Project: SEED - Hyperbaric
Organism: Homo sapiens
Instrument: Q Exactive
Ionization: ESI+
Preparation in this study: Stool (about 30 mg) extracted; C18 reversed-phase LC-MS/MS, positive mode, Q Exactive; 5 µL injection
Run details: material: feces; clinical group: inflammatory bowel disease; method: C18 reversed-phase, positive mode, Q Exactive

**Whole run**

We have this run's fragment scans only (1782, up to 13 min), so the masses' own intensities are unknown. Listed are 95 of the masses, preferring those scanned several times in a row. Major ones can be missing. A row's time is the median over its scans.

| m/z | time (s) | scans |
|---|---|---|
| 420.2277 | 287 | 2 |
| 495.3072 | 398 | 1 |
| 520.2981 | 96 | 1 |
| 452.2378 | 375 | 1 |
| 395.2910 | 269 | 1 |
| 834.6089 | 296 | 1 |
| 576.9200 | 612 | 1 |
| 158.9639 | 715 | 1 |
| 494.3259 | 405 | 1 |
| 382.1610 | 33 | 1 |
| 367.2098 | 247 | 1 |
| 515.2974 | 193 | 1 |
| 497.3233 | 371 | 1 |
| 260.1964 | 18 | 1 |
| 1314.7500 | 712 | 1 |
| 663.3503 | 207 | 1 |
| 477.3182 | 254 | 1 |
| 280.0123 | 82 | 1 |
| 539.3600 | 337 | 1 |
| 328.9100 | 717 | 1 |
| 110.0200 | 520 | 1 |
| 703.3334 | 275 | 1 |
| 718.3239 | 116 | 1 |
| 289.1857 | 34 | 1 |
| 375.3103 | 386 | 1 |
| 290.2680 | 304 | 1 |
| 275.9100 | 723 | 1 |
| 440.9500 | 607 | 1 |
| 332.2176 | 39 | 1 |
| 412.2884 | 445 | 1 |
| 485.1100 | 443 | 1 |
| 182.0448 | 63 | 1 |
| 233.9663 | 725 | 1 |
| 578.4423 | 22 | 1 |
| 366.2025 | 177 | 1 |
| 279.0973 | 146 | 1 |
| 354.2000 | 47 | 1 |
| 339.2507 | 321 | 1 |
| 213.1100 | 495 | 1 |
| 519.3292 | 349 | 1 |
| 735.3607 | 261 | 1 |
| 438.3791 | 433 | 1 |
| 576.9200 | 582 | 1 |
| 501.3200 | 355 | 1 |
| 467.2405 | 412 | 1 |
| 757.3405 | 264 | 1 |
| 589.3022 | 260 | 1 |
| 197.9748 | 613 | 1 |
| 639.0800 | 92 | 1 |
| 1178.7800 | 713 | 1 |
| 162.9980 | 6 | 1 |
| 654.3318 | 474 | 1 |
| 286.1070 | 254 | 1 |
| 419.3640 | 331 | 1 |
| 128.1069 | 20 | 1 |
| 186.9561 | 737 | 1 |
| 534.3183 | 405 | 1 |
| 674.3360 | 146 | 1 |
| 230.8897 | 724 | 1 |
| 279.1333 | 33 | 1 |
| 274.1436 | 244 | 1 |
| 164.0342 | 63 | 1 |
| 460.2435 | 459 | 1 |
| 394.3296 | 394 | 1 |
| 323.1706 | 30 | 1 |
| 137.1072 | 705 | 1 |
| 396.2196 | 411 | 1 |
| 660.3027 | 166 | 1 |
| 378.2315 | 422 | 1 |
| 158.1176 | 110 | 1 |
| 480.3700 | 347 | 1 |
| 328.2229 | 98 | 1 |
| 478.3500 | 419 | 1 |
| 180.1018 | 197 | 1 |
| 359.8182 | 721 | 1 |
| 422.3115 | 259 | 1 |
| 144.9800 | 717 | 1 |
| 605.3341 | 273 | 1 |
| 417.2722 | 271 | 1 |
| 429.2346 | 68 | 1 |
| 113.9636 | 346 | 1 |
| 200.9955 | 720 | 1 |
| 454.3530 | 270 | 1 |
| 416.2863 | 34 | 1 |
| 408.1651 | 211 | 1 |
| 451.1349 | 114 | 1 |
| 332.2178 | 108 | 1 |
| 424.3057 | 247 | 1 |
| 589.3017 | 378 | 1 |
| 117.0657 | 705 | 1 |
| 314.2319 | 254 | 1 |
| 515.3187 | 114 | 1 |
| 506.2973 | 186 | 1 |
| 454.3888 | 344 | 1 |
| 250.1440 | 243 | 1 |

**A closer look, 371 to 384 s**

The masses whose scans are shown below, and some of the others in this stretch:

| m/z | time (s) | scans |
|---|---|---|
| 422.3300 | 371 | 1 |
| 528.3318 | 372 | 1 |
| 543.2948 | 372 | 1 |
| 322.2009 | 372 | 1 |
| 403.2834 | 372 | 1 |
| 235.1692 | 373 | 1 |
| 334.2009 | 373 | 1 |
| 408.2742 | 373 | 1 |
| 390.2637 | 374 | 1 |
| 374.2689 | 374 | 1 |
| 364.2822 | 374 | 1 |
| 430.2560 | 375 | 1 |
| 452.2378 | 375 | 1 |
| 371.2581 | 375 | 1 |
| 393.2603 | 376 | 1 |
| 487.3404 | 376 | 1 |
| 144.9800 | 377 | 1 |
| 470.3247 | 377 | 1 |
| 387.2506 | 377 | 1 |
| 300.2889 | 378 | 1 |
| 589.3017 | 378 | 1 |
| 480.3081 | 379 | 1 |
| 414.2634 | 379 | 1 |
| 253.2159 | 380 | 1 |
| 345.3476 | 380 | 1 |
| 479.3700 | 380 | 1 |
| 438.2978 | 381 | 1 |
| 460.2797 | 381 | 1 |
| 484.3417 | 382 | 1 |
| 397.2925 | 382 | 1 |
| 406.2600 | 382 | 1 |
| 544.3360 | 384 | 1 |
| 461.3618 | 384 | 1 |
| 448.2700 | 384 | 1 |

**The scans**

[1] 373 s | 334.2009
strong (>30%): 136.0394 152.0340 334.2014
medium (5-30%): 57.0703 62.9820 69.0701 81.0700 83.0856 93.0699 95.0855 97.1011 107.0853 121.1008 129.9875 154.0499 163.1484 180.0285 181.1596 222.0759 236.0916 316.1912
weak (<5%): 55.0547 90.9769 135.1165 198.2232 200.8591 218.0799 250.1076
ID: Ion C19H28NO4+, likely [M+H]+ of C19H27NO4; structure open. Confidence 0.82.

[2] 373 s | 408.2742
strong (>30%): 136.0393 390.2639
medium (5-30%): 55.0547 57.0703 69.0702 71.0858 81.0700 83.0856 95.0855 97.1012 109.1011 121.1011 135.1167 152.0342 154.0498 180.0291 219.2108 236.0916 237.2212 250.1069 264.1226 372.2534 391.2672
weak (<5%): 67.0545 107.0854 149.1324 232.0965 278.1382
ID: Ion formula C23H38NO5+; adduct and structure open. Confidence 1.00. Class: Benzene and substituted derivatives.

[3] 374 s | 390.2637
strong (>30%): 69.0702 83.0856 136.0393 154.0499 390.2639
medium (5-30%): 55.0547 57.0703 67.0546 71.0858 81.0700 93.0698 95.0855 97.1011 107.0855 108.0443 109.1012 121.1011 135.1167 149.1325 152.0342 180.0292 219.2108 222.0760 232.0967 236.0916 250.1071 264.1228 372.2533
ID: Ion formula C23H36NO4+; adduct and structure open. Confidence 1.00. Class: Benzene and substituted derivatives.

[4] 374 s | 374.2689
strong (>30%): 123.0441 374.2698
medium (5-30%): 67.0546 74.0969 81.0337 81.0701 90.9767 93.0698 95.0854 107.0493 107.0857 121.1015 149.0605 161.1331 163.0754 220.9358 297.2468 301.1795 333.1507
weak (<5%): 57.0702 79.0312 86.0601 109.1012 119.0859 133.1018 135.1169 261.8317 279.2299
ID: Peaks explained: 301.1795 C19H25O3+, 163.0754 C10H11O2+, 123.0441 C7H7O2+, 81.0701 C6H9+. Ion formula C23H36NO3+; adduct and structure open. Confidence 1.00.

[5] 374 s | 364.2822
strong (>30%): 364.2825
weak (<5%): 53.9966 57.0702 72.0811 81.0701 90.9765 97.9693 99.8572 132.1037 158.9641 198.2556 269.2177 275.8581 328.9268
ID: By mass alone: 81.0701 C6H9+, 72.0811 C4H10N+, 57.0702 C4H9+. Formula: undetermined. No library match.

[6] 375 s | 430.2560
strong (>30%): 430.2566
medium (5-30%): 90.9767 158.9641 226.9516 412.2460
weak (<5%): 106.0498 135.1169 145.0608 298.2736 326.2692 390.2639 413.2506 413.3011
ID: Precursor loses H2O to 412.2460. Ion formula C23H37NNaO5+; adduct and structure open. This ion alone may not settle the call.

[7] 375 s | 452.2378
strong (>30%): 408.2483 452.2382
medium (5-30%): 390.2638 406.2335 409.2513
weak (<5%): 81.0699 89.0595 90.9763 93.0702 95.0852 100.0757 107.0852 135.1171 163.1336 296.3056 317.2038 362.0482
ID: Precursor loses CO2 to 408.2483, CH2O2 to 406.2335. Formula candidates: C22H34N3O7+ 0.29. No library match.

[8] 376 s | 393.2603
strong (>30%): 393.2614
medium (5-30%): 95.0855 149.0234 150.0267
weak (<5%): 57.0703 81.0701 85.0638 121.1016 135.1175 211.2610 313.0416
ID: By mass alone: 135.1175 C10H15+, 121.1016 C9H13+, 95.0855 C7H11+, 81.0701 C6H9+, 57.0703 C4H9+. Formula: undetermined. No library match.

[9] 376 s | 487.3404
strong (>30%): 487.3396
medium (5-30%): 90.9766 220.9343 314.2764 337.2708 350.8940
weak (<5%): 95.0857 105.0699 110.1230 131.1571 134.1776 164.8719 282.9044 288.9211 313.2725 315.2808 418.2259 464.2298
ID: By mass alone: 105.0699 C8H9+, 95.0857 C7H11+. Formula: undetermined. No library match.

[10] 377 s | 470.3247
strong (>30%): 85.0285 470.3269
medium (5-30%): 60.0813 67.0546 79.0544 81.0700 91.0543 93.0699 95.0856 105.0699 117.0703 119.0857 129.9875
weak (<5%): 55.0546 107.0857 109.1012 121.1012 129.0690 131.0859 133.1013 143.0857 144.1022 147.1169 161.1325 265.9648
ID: Ion formula C29H44NO4+; adduct and structure open. Confidence 0.99. Class: Fatty Acyls.

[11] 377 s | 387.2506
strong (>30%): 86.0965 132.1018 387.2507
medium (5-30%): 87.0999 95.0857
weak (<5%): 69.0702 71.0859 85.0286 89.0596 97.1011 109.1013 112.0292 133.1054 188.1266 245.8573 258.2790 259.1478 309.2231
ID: By mass alone: 95.0857 C7H11+, 86.0965 C5H12N+. Possible markers: 86.0965 (leucine or isoleucine immonium). Formula: undetermined. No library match.

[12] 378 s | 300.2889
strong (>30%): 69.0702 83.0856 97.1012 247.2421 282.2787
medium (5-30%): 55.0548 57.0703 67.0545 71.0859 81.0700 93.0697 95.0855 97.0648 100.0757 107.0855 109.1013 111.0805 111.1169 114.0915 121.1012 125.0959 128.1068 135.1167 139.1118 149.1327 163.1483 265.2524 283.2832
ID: Ion formula C18H38NO2+; adduct and structure open. Confidence 1.00. Class: Fatty Acyls.

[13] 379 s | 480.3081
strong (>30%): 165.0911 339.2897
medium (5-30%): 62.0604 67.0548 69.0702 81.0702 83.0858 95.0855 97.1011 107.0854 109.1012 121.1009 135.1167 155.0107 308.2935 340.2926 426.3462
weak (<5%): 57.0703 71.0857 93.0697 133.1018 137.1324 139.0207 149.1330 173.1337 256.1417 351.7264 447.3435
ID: Assigned ions: 339.2897 C21H39O3+, 165.0911 C10H13O2+, 81.0702 C6H9+, 62.0604 C2H8NO+. [M+H]+ of LPE 18:1, C23H46NO7P (rule-based lipid annotation). The chain is known only by its carbons and double bonds.

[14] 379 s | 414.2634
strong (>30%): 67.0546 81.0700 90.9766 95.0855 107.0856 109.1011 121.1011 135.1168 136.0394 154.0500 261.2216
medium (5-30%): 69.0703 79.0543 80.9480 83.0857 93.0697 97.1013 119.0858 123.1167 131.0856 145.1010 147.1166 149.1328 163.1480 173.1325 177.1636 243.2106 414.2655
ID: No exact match. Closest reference: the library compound, CC(Nc1cc(C(=O)O)ccc1O)C1CCC2C3CCC4CC(O)CCC4(C)C3CCC12C ([M+H]+ 456.3108), shifted by -42.0470 (-C3H6). So [M+H]+ of C25H35NO4. The scaffold is a hypothesis.

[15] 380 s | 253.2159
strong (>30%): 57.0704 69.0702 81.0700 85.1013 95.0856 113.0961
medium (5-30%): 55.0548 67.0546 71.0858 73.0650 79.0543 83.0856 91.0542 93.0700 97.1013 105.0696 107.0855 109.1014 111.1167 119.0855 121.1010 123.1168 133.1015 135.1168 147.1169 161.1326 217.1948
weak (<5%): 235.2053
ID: Precursor loses 2 H2O to 217.1948. Assigned ions: 113.0961 C7H13O+, 95.0856 C7H11+, 85.1013 C6H13+, 69.0702 C5H9+. Tentatively 10-keto palmitic acid, CCCCCCC(=O)CCCCCCCCC(=O)O (C16H30O3, [M+H-H2O]+). Confidence 0.58. Class: Fatty Acyls.
Ranked candidates for C16H30O3 [M+H-H2O]+:
- 10-keto palmitic acid, CCCCCCC(=O)CCCCCCCCC(=O)O, p=0.58
- none of these, p=0.42

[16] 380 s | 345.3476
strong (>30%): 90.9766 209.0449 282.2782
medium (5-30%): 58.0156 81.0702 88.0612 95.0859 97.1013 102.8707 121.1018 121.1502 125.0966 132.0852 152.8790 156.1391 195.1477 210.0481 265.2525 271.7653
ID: By mass alone: 125.0966 C8H13O+, 121.1018 C9H13+, 97.1013 C7H13+, 95.0859 C7H11+, 81.0702 C6H9+. Formula: undetermined. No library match.

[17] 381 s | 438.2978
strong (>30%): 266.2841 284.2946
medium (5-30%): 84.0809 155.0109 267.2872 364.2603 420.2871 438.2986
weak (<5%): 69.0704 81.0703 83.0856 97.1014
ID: Lipid LPE O-16:1 (C21H44NO6P, [M+H]+), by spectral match.

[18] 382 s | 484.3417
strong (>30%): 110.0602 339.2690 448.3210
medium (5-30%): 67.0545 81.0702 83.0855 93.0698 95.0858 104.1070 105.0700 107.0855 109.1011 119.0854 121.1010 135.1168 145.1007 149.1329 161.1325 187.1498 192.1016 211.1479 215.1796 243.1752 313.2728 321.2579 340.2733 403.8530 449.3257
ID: Peaks explained: 448.3210 C30H42NO2+, 339.2690 C24H35O+, 135.1168 C10H15+, 110.0602 C6H8NO+. Ion C30H46NO4+, likely [M+H]+ of C30H45NO4; structure open. Confidence 0.95. Class: Steroids and steroid derivatives.
Ranked candidates for C30H45NO4 [M+H]+:
- CC(CCC(=O)Nc1ccccc1O)C1CCC2C3CCC4CC(O)CCC4(C)C3CC(O)C12C (in silico), p=0.13
- none of these, p=0.87

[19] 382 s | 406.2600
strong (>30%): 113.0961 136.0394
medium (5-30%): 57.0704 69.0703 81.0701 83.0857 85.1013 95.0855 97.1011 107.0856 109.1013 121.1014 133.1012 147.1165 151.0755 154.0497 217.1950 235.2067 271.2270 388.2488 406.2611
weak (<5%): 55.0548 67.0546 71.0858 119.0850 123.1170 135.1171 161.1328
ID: Precursor loses H2O to 388.2488. Ion C23H36NO5+, likely [M+H]+ of C23H35NO5; structure open. Confidence 0.82. Class: Benzene and substituted derivatives.

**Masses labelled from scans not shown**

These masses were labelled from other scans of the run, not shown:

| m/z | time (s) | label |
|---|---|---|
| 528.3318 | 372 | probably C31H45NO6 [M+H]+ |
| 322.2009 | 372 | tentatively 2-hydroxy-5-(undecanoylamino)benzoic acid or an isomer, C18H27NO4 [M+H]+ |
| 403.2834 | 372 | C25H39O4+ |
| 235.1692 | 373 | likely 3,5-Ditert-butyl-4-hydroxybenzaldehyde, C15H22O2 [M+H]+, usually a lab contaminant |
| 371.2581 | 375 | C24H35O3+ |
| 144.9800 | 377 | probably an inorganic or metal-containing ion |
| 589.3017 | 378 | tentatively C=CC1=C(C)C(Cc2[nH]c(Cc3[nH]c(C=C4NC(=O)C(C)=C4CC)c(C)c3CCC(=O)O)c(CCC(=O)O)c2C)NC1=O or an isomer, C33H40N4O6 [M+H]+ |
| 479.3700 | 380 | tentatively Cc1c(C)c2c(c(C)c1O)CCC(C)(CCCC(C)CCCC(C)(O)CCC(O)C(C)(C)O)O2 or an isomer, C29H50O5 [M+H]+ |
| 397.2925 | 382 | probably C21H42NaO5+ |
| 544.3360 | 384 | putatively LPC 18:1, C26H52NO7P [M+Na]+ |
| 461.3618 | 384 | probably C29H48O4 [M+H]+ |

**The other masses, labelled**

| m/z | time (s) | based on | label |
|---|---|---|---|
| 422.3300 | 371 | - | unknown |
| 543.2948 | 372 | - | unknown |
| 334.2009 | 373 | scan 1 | probably C19H27NO4 [M+H]+ |
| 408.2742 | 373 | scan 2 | C23H38NO5+ |
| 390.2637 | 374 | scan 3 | C23H36NO4+ |
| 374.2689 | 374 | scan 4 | C23H36NO3+ |
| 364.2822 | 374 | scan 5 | unknown |
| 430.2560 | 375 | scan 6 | probably C23H37NNaO5+ |
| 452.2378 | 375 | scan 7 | unknown |
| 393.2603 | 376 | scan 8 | unknown |
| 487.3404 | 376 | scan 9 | unknown |
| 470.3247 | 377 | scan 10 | C29H44NO4+ |
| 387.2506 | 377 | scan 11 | unknown |
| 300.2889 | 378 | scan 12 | C18H38NO2+ |
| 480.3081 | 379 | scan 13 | LPE 18:1, C23H46NO7P [M+H]+ |
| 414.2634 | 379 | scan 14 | probably C25H35NO4 [M+H]+ |
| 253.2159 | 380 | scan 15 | tentatively 10-keto palmitic acid, C16H30O3 [M+H-H2O]+ |
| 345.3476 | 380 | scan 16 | unknown |
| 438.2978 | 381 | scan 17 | putatively LPE O-16:1, C21H44NO6P [M+H]+ |
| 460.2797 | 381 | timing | probably [M+Na]+ of the molecule that gives 438.2978 (putatively LPE O-16:1) |
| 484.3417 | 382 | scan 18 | probably C30H45NO4 [M+H]+ |
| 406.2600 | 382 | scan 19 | probably C23H35NO5 [M+H]+ |
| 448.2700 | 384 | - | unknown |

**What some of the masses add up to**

- At 381 s, 2 masses probably come from one molecule, putatively LPE O-16:1 (C21H44NO6P): 438.2978 [M+H]+ and 460.2797 [M+Na]+.